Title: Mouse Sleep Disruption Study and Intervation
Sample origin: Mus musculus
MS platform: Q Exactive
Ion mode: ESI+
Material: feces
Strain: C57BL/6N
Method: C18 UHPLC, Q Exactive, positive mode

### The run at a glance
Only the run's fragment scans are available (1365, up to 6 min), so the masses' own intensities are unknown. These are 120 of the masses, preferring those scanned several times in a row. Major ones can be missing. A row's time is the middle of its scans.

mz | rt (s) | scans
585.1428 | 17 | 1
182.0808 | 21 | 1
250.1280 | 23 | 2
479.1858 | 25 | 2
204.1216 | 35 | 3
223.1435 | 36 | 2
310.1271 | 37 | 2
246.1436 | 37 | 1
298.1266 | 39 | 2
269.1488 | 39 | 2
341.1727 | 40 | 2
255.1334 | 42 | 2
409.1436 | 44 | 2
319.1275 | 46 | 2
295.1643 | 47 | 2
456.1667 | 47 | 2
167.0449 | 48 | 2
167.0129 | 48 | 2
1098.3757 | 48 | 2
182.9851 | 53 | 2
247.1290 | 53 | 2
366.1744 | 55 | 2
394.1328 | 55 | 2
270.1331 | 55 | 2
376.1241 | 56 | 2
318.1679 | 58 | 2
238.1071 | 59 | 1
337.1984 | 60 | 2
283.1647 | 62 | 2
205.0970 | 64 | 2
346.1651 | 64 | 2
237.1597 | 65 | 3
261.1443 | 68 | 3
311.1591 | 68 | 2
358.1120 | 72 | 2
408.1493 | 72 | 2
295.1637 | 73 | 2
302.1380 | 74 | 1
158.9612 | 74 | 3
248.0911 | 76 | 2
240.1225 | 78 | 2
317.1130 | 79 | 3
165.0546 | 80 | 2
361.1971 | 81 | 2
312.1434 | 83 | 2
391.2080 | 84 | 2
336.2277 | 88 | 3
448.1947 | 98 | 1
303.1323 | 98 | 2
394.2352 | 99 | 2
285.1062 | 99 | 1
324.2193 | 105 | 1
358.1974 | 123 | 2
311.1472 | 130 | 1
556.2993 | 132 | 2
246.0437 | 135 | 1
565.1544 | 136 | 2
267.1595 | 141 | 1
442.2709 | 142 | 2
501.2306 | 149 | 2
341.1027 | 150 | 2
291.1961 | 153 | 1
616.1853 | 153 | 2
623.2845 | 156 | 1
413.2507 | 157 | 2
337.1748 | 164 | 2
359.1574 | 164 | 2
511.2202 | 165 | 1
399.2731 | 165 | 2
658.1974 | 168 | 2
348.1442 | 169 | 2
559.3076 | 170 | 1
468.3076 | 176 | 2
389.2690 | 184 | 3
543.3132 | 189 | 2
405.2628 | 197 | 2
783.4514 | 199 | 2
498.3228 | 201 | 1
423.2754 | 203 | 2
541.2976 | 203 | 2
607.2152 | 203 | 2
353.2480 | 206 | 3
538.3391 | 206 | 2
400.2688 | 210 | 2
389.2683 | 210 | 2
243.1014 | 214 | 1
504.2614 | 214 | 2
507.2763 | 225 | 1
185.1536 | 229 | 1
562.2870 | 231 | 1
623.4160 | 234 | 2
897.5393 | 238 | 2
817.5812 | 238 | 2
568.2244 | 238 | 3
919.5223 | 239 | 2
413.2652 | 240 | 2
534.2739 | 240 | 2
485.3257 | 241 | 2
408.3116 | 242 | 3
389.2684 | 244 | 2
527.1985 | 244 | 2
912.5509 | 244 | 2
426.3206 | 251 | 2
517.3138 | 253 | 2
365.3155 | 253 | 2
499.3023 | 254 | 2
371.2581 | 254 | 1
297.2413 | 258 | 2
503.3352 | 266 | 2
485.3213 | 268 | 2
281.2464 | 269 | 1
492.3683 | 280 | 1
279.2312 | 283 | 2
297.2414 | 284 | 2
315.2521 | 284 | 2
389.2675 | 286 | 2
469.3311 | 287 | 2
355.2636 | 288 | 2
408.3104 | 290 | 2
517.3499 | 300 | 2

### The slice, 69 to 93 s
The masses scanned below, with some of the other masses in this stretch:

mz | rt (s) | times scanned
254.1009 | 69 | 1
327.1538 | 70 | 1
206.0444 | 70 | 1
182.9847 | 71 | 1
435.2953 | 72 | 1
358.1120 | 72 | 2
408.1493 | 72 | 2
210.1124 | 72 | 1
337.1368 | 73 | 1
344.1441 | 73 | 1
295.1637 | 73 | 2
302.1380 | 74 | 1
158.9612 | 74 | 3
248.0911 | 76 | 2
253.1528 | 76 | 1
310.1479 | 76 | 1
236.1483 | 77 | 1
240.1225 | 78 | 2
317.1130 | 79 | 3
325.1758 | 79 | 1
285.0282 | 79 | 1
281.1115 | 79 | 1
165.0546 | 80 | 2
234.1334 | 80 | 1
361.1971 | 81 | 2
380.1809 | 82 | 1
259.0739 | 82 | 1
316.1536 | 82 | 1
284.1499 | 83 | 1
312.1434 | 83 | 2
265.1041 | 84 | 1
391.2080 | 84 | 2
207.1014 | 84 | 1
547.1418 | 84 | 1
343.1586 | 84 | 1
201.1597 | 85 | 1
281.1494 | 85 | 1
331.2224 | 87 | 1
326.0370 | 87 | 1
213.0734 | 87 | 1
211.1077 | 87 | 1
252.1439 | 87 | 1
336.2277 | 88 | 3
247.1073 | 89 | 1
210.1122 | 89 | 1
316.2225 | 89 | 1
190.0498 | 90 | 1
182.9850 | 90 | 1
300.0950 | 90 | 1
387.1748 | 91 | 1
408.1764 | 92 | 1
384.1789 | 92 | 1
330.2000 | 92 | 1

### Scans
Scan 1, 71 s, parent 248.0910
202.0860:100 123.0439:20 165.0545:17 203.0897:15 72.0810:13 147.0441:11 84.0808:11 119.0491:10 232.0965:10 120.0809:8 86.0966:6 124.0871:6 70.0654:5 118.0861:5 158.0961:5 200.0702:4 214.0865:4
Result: Likely formula C13H13NO4 ([M+H]+, ion C13H14NO4+). (p = 0.83).
Assigned peaks:
202.0860 = C12H12NO2+ (loss of CH2O2)
200.0702 = C12H10NO2+ (loss of CH4O2)
165.0545 = C9H9O3+ (loss of C4H5NO)
158.0961 = C11H12N+ (loss of C2H2O4)
147.0441 = C9H7O2+ (loss of C4H7NO2)
123.0439 = C7H7O2+ (loss of C6H7NO2)
120.0809 = C8H10N+ (loss of C5H4O4)
119.0491 = C8H7O+ (loss of C5H7NO3)
84.0808 = C5H10N+ (loss of C8H4O4)
70.0654 = C4H8N+ (loss of C9H6O4)
Chance of each structure for C13H13NO4 [M+H]+:
2-(but-2-ynoylamino)-3-(4-hydroxyphenyl)propanoic acid, CC#CC(=O)NC(Cc1ccc(O)cc1)C(=O)O 40%
not listed 60%

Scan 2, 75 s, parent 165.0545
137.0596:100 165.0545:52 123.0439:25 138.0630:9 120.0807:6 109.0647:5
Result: Composition C9H9O3+; not identified further. (p = 1.00).
Assigned peaks:
165.0545 = C9H9O3+ (precursor)
137.0596 = C8H9O2+ (loss of CO)
123.0439 = C7H7O2+ (loss of C2H2O)
109.0647 = C7H9O+ (loss of C2O2)

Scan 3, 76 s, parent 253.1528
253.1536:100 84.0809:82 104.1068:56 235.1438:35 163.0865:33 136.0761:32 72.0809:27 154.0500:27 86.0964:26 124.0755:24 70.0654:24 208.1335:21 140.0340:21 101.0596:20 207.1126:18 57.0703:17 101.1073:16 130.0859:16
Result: Likely formula C11H22N2O3 ([M+Na]+, ion C11H22N2NaO3+). (p = 0.83). Likely class: Carboxylic acids and derivatives. A better scan would help confirm this.
Assigned peaks:
253.1536 = C11H22N2NaO3+ (precursor)
136.0761 = C8H10NO+
130.0859 = C6H12NO2+ (loss of C5H10NNaO)
124.0755 = C7H10NO+
104.1068 = C5H14NO+ (loss of C6H8NNaO2)
101.1073 = C5H13N2+ (loss of C6H9NaO3)
101.0596 = C5H9O2+ (loss of C6H13N2NaO)
86.0964 = C5H12N+ (loss of C6H10NNaO3)
84.0809 = C5H10N+ (loss of C6H12NNaO3)
72.0809 = C4H10N+ (loss of C7H12NNaO3)
70.0654 = C4H8N+ (loss of C7H14NNaO3)
57.0703 = C4H9+ (loss of C7H13N2NaO3)

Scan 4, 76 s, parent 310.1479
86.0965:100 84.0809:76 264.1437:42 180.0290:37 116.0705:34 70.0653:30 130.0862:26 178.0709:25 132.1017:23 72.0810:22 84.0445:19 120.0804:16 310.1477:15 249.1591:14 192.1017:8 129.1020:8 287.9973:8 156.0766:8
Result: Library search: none. Ranked ion formulas (unconfirmed): C12H24NO8+, score 0.84. Top candidate: [M+H]+ of C12H23NO8. If C12H24NO8+: peaks explained: 264.1437 C11H22NO6+, 192.1017 C11H14NO2+, 178.0709 C6H12NO5+, 132.1017 C6H14NO2+, 130.0862 C6H12NO2+, 120.0804 C8H10N+, 116.0705 C5H10NO2+, 86.0965 C5H12N+, 84.0809 C5H10N+, 84.0445 C4H6NO+, 72.0810 C4H10N+, 70.0653 C4H8N+. Mass differences fit CH2O2 to 264.1437.

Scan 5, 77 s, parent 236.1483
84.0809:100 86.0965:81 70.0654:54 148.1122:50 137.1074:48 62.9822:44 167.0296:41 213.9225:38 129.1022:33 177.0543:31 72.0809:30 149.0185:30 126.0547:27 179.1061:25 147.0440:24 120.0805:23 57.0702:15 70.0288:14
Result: Ion formula probably C10H22NO5+. This ion alone may not settle the call.

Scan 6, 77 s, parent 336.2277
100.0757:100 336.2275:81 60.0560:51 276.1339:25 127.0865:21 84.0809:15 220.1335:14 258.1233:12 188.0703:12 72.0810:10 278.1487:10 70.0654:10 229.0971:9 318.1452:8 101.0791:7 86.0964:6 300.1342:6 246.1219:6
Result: Likely formula C18H29N3O3 ([M+H]+, ion C18H30N3O3+). (p = 0.89). Likely class: Phenols. A better scan would help confirm this.
Assigned peaks:
336.2275 = C18H30N3O3+ (precursor)
278.1487 = C14H20N3O3+ (loss of C4H10)
220.1335 = C13H18NO2+ (loss of C5H12N2O)
127.0865 = C6H11N2O+
100.0757 = C5H10NO+
86.0964 = C5H12N+
84.0809 = C5H10N+
72.0810 = C4H10N+
70.0654 = C4H8N+
Chance of each structure for C18H29N3O3 [M+H]+:
CC(=O)NCCCCNCCCNC(=O)CCc1ccc(O)cc1 (in silico) 18%
not listed 82%

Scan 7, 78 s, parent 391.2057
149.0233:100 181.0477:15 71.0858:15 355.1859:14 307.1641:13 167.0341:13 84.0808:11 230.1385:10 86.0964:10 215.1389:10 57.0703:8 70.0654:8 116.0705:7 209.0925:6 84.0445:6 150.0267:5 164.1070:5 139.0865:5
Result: Ion formula probably C17H31N2O8+. (p = 0.68).
Assigned peaks:
355.1859 = C17H27N2O6+ (loss of 2 H2O)
307.1641 = C16H23N2O4+
230.1385 = C11H20NO4+ (loss of C6H11NO4)
215.1389 = C10H19N2O3+ (loss of C7H12O5)
209.0925 = C10H13N2O3+
167.0341 = C8H7O4+
164.1070 = C10H14NO+
149.0233 = C8H5O3+
139.0865 = C7H11N2O+
116.0705 = C5H10NO2+
86.0964 = C5H12N+
84.0808 = C5H10N+
84.0445 = C4H6NO+
71.0858 = C5H11+
70.0654 = C4H8N+
57.0703 = C4H9+

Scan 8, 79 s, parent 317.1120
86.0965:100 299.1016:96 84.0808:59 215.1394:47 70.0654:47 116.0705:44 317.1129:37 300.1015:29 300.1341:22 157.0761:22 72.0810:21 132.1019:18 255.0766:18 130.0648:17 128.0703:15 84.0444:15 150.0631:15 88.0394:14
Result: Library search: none. Ranked ion formulas (unconfirmed): C16H17N2O5+, score 0.70. Top candidate: [M+H]+ of C16H16N2O5. If C16H17N2O5+: peaks explained: 299.1016 C16H15N2O4+, 255.0766 C14H11N2O3+, 157.0761 C10H9N2+, 130.0648 C9H8N+, 128.0703 C6H10NO2+, 116.0705 C5H10NO2+, 88.0394 C3H6NO2+, 84.0808 C5H10N+, 84.0444 C4H6NO+, 72.0810 C4H10N+, 70.0654 C4H8N+. Mass differences fit H2O to 299.1016.

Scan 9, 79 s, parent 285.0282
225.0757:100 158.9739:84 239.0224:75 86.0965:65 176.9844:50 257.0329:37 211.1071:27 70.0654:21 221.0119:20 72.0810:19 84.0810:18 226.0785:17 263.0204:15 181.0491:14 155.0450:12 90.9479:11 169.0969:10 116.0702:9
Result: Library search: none. No confident formula. Mass differences fit CO to 257.0329, CH2O2 to 239.0224, CH2O2 + H2O to 221.0119. Small ions: 155.0450 C6H7N2O3+, 84.0810 C5H10N+, 72.0810 C4H10N+, 70.0654 C4H8N+. Possible markers: 84.0810 (lysine or pipecolate immonium), 70.0654 (proline immonium).

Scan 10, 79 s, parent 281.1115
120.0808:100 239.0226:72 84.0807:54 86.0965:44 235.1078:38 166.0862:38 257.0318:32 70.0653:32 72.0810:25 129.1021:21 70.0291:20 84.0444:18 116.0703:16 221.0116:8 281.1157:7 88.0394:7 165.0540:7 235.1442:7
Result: Likely Asp-Phe, NC(CC(=O)O)C(=O)NC(Cc1ccccc1)C(=O)O or a close isomer (C13H16N2O5, [M+H]+). (p = 0.71). Likely class: Carboxylic acids and derivatives.
Assigned peaks:
281.1157 = C13H17N2O5+ (precursor)
235.1078 = C12H15N2O3+ (loss of CH2O2)
166.0862 = C9H12NO2+ (loss of C4H5NO3)
165.0540 = C9H9O3+ (loss of C4H8N2O2)
129.1021 = C6H13N2O+ (loss of C7H4O4)
120.0808 = C8H10N+ (loss of C5H7NO5)
116.0703 = C5H10NO2+ (loss of C8H7NO3)
88.0394 = C3H6NO2+ (loss of C10H11NO3)
86.0965 = C5H12N+ (loss of C8H5NO5)
84.0807 = C5H10N+ (loss of C8H7NO5)
84.0444 = C4H6NO+ (loss of C9H11NO4)
72.0810 = C4H10N+
70.0653 = C4H8N+
70.0291 = C3H4NO+
Chance of each structure for C13H16N2O5 [M+H]+:
Asp-Phe, NC(CC(=O)O)C(=O)NC(Cc1ccccc1)C(=O)O 46%
beta-aspartyl-phenylalanine, NC(CC(=O)NC(Cc1ccccc1)C(=O)O)C(=O)O 8%
not listed 46%

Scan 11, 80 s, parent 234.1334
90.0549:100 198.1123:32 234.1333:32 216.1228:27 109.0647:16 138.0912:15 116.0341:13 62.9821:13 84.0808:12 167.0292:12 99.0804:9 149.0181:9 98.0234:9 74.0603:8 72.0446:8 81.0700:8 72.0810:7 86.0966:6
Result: Likely formula C10H19NO5 ([M+H]+, ion C10H20NO5+). (p = 0.96).
Assigned peaks:
234.1333 = C10H20NO5+ (precursor)
216.1228 = C10H18NO4+ (loss of H2O)
198.1123 = C10H16NO3+ (loss of 2 H2O)
138.0912 = C8H12NO+
116.0341 = C4H6NO3+ (loss of C6H14O2)
109.0647 = C7H9O+
99.0804 = C6H11O+ (loss of C4H9NO4)
98.0234 = C4H4NO2+
90.0549 = C3H8NO2+ (loss of C7H12O3)
86.0966 = C5H12N+ (loss of C5H8O5)
84.0808 = C5H10N+ (loss of C5H10O5)
81.0700 = C6H9+ (loss of C4H11NO5)
74.0603 = C3H8NO+ (loss of C7H12O4)
72.0810 = C4H10N+ (loss of C6H10O5)
72.0446 = C3H6NO+ (loss of C7H14O4)
Chance of each structure for C10H19NO5 [M+H]+:
CC(O)C(C)(C)C(O)C(=O)NCCC(=O)O 20%
CCC(C)(CO)C(O)C(=O)NCCC(=O)O (in silico) 10%
CC(C)(CCO)C(O)C(=O)NCCC(=O)O 3%
not listed 67%

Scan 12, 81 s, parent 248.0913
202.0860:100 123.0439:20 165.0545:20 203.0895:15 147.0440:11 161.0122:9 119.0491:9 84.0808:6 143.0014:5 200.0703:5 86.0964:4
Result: Likely formula C13H13NO4 ([M+H]+, ion C13H14NO4+). (p = 0.91). Likely class: Carboxylic acids and derivatives.
Assigned peaks:
202.0860 = C12H12NO2+ (loss of CH2O2)
200.0703 = C12H10NO2+ (loss of CH4O2)
165.0545 = C9H9O3+ (loss of C4H5NO)
147.0440 = C9H7O2+ (loss of C4H7NO2)
123.0439 = C7H7O2+ (loss of C6H7NO2)
119.0491 = C8H7O+ (loss of C5H7NO3)
84.0808 = C5H10N+ (loss of C8H4O4)

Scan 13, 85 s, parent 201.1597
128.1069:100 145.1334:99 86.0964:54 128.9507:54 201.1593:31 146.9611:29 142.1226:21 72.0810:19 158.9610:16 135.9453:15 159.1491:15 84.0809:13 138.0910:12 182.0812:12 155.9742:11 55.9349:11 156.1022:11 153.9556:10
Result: Likely formula C10H20N2O2 ([M+H]+, ion C10H21N2O2+). (p = 0.90). Likely class: Carboxylic acids and derivatives.
Assigned peaks:
201.1593 = C10H21N2O2+ (precursor)
159.1491 = C8H19N2O+ (loss of C2H2O)
156.1022 = C8H14NO2+ (loss of C2H7N)
145.1334 = C7H17N2O+ (loss of C3H4O)
142.1226 = C8H16NO+ (loss of C2H5NO)
138.0910 = C8H12NO+
128.1069 = C7H14NO+ (loss of C3H7NO)
86.0964 = C5H12N+ (loss of C5H9NO2)
84.0809 = C5H10N+ (loss of C5H11NO2)
72.0810 = C4H10N+ (loss of C6H11NO2)
Chance of each structure for C10H20N2O2 [M+H]+:
CCC(=O)NCCCCCNC(C)=O (in silico) 11%
not listed 89%

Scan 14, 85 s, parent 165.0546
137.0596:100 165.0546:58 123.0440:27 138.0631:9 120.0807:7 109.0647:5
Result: Composition C9H9O3+; not identified further. (p = 1.00).
Assigned peaks:
165.0546 = C9H9O3+ (precursor)
137.0596 = C8H9O2+ (loss of CO)
123.0440 = C7H7O2+ (loss of C2H2O)
109.0647 = C7H9O+ (loss of C2O2)

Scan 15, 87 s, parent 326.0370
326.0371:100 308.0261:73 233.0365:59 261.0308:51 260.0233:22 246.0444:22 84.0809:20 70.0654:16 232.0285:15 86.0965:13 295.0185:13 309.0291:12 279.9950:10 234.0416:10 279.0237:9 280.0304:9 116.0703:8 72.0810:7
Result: Likely Urothion, CSc1c(C(O)CO)sc2nc3nc(N)[nH]c(=O)c3nc12 (C11H11N5O3S2, [M+H]+). (p = 0.77). Likely class: Pteridines and derivatives.
Assigned peaks:
326.0371 = C11H12N5O3S2+ (precursor)
308.0261 = C11H10N5O2S2+ (loss of H2O)
295.0185 = C10H9N5O2S2+•
280.0304 = C10H10N5OS2+ (loss of CH2O2)
279.9950 = C9H6N5O2S2+ (loss of C2H6O)
279.0237 = C10H9N5OS2+•
261.0308 = C10H7N5O2S+•
260.0233 = C10H6N5O2S+
246.0444 = C10H8N5OS+ (loss of CH4O2S)
232.0285 = C9H6N5OS+ (loss of C2H6O2S)
70.0654 = C4H8N+
Chance of each structure for C11H11N5O3S2 [M+H]+:
Urothion, CSc1c(C(O)CO)sc2nc3nc(N)[nH]c(=O)c3nc12 77%
not listed 23%

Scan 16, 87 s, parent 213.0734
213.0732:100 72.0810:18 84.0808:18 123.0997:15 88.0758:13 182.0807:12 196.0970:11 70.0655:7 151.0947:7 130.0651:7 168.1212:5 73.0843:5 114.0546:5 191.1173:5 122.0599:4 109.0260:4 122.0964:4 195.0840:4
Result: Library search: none. No confident formula. Small ions: 70.0655 C4H8N+. Possible markers: 70.0655 (proline immonium).

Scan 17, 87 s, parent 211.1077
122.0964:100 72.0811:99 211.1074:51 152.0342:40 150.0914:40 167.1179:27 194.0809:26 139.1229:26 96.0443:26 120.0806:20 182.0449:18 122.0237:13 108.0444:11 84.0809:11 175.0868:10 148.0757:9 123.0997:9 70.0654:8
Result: Likely formula C10H14N2O3 ([M+H]+, ion C10H15N2O3+). (p = 0.90).
Assigned peaks:
211.1074 = C10H15N2O3+ (precursor)
194.0809 = C10H12NO3+ (loss of NH3)
175.0868 = C10H11N2O+ (loss of 2 H2O)
167.1179 = C9H15N2O+ (loss of CO2)
152.0342 = C7H6NO3+ (loss of C3H9N)
150.0914 = C9H12NO+ (loss of CH3NO2)
148.0757 = C9H10NO+ (loss of CH5NO2)
139.1229 = C8H15N2+ (loss of C2O3)
122.0964 = C8H12N+ (loss of C2H3NO3)
122.0237 = C6H4NO2+ (loss of C4H11NO)
120.0806 = C8H10N+ (loss of C2H5NO3)
108.0444 = C6H6NO+ (loss of C4H9NO2)
96.0443 = C5H6NO+ (loss of C5H9NO2)
84.0809 = C5H10N+ (loss of C5H5NO3)
72.0811 = C4H10N+ (loss of C6H5NO3)
70.0654 = C4H8N+ (loss of C6H7NO3)
Chance of each structure for C10H14N2O3 [M+H]+:
NCCCCn1c(C=O)ccc1C(=O)O (in silico) 12%
not listed 88%

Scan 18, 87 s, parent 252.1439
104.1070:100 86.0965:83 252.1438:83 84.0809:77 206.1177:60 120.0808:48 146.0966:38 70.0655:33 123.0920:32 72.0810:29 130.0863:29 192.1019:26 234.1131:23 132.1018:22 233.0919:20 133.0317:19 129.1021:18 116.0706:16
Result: Ion formula probably C10H22NO6+. This ion alone may not settle the call. (p = 0.88).
Assigned peaks:
252.1438 = C10H22NO6+ (precursor)
132.1018 = C6H14NO2+ (loss of C4H8O4)
130.0863 = C6H12NO2+ (loss of C4H10O4)
120.0808 = C8H10N+
116.0706 = C5H10NO2+ (loss of C5H12O4)
104.1070 = C5H14NO+ (loss of C5H8O5)
86.0965 = C5H12N+ (loss of C5H10O6)
84.0809 = C5H10N+ (loss of C5H12O6)
72.0810 = C4H10N+ (loss of C6H12O6)
70.0655 = C4H8N+ (loss of C6H14O6)

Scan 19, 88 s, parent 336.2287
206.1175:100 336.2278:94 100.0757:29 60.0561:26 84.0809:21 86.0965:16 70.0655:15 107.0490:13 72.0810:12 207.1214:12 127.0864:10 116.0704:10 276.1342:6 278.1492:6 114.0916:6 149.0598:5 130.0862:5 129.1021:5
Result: Likely formula C18H29N3O3 ([M+H]+, ion C18H30N3O3+). (p = 0.91). Likely class: Phenols.
Assigned peaks:
336.2278 = C18H30N3O3+ (precursor)
278.1492 = C14H20N3O3+ (loss of C4H10)
206.1175 = C12H16NO2+ (loss of C6H14N2O)
149.0598 = C9H9O2+ (loss of C9H21N3O)
130.0862 = C6H12NO2+
129.1021 = C6H13N2O+
127.0864 = C6H11N2O+
116.0704 = C5H10NO2+
114.0916 = C6H12NO+
107.0490 = C7H7O+
100.0757 = C5H10NO+
86.0965 = C5H12N+
84.0809 = C5H10N+
72.0810 = C4H10N+
70.0655 = C4H8N+
Chance of each structure for C18H29N3O3 [M+H]+:
CC(=O)NCCCCNCCCNC(=O)CCc1ccc(O)cc1 (in silico) 20%
CC(=O)NCCCNCCCCNC(=O)CCc1ccc(O)cc1 (in silico) 3%
not listed 77%

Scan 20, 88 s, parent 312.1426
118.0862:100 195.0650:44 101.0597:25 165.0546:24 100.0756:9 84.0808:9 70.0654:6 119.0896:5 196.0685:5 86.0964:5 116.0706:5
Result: Ion formula probably C15H22NO6+. (p = 0.66).
Assigned peaks:
195.0650 = C10H11O4+ (loss of C5H11NO2)
165.0546 = C9H9O3+ (loss of C6H13NO3)
118.0862 = C5H12NO2+ (loss of C10H10O4)
116.0706 = C5H10NO2+ (loss of C10H12O4)
101.0597 = C5H9O2+
100.0756 = C5H10NO+
86.0964 = C5H12N+
84.0808 = C5H10N+
70.0654 = C4H8N+

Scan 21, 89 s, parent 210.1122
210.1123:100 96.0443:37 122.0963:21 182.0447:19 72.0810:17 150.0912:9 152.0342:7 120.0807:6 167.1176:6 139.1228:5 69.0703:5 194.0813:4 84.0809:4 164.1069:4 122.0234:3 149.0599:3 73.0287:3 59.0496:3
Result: Composition C11H16NO3+; not identified further. (p = 0.92).
Assigned peaks:
210.1123 = C11H16NO3+ (precursor)
194.0813 = C10H12NO3+ (loss of CH4)
164.1069 = C10H14NO+ (loss of CH2O2)
152.0342 = C7H6NO3+ (loss of C4H10)
150.0912 = C9H12NO+ (loss of C2H4O2)
149.0599 = C9H9O2+ (loss of C2H7NO)
122.0963 = C8H12N+ (loss of C3H4O3)
122.0234 = C6H4NO2+ (loss of C5H12O)
120.0807 = C8H10N+ (loss of C3H6O3)
96.0443 = C5H6NO+ (loss of C6H10O2)
84.0809 = C5H10N+ (loss of C6H6O3)
73.0287 = C3H5O2+ (loss of C8H11NO)
72.0810 = C4H10N+ (loss of C7H6O3)
69.0703 = C5H9+ (loss of C6H7NO3)
59.0496 = C3H7O+ (loss of C8H9NO2)

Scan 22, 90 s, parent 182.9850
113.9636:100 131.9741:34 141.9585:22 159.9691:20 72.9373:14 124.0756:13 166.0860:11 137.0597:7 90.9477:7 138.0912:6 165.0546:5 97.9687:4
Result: Reads as inorganic or metal-containing ion. (p = 0.80)

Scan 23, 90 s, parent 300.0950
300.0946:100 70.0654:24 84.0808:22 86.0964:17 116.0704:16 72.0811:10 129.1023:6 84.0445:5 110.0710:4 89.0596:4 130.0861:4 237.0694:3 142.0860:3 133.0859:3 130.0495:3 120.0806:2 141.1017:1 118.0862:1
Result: Composition C13H15N3NaO4+; not identified further. This ion alone may not settle the call. (p = 0.91).
Assigned peaks:
300.0946 = C13H15N3NaO4+ (precursor)
142.0860 = C7H12NO2+ (loss of C6H3N2NaO2)
141.1017 = C7H13N2O+ (loss of C6H2NNaO3)
130.0861 = C6H12NO2+ (loss of C7H3N2NaO2)
130.0495 = C5H8NO3+ (loss of C8H7N2NaO)
120.0806 = C8H10N+ (loss of C5H5N2NaO4)
118.0862 = C5H12NO2+ (loss of C8H3N2NaO2)
116.0704 = C5H10NO2+ (loss of C8H5N2NaO2)
110.0710 = C5H8N3+ (loss of C8H7NaO4)
89.0596 = C4H9O2+
86.0964 = C5H12N+
84.0808 = C5H10N+
84.0445 = C4H6NO+
72.0811 = C4H10N+
70.0654 = C4H8N+

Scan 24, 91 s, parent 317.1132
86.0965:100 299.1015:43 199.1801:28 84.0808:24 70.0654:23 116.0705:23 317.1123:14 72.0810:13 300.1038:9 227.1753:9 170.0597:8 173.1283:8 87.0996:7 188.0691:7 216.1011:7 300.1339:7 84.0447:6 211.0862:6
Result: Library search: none. Ranked ion formulas (unconfirmed): C16H17N2O5+, score 0.84. Top candidate: [M+H]+ of C16H16N2O5. If C16H17N2O5+: fragments: 299.1015 C16H15N2O4+, 216.1011 C13H14NO2+, 211.0862 C13H11N2O+, 170.0597 C11H8NO+, 116.0705 C5H10NO2+, 84.0808 C5H10N+, 84.0447 C4H6NO+, 72.0810 C4H10N+, 70.0654 C4H8N+. Mass differences fit H2O to 299.1015.

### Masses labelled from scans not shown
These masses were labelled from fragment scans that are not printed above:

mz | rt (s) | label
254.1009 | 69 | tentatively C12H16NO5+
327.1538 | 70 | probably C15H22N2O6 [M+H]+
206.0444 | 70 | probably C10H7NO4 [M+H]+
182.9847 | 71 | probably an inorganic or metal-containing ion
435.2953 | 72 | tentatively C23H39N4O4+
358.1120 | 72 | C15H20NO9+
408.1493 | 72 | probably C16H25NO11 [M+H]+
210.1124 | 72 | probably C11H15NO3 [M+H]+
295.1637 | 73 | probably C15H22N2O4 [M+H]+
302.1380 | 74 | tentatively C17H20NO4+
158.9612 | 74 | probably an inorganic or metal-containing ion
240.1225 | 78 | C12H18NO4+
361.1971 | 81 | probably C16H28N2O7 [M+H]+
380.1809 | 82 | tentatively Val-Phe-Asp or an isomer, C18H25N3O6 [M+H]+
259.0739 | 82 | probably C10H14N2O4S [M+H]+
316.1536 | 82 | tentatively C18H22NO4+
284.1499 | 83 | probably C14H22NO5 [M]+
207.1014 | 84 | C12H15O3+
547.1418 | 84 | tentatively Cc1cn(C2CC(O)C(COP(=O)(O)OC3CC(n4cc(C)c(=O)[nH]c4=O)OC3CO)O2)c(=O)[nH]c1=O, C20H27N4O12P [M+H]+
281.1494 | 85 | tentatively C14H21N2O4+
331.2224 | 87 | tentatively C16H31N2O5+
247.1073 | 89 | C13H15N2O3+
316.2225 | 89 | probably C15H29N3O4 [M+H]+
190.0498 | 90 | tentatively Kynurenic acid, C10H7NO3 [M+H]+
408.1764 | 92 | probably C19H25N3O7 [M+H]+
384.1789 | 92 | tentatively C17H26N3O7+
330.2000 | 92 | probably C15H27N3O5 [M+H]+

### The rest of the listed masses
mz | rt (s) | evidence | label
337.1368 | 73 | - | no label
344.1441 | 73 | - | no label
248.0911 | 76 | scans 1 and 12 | probably C13H13NO4 [M+H]+
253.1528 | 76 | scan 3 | probably C11H22N2O3 [M+Na]+
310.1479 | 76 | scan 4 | no label
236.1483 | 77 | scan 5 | tentatively C10H22NO5+
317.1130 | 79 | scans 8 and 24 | no label
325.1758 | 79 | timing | probably [M+H-2H2O]+ of the molecule that gives 361.1971 (C16H28N2O7)
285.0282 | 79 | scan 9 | no label
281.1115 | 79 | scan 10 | likely Asp-Phe or an isomer, C13H16N2O5 [M+H]+
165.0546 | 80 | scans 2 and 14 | C9H9O3+
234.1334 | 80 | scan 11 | probably C10H19NO5 [M+H]+
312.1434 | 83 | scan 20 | tentatively C15H22NO6+
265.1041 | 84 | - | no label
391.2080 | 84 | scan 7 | tentatively C17H31N2O8+
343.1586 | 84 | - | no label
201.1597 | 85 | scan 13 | probably C10H20N2O2 [M+H]+
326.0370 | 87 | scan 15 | likely Urothion, C11H11N5O3S2 [M+H]+
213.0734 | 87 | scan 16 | no label
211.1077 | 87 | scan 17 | probably C10H14N2O3 [M+H]+
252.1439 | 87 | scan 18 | tentatively C10H22NO6+
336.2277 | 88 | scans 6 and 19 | probably C18H29N3O3 [M+H]+
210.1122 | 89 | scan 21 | C11H16NO3+
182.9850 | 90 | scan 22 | probably an inorganic or metal-containing ion
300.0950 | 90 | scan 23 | probably C13H15N3NaO4+
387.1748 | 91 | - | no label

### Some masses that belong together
- At 81 s, 2 masses probably come from one molecule, C16H28N2O7: 361.1971 [M+H]+ and 325.1758 [M+H-2H2O]+.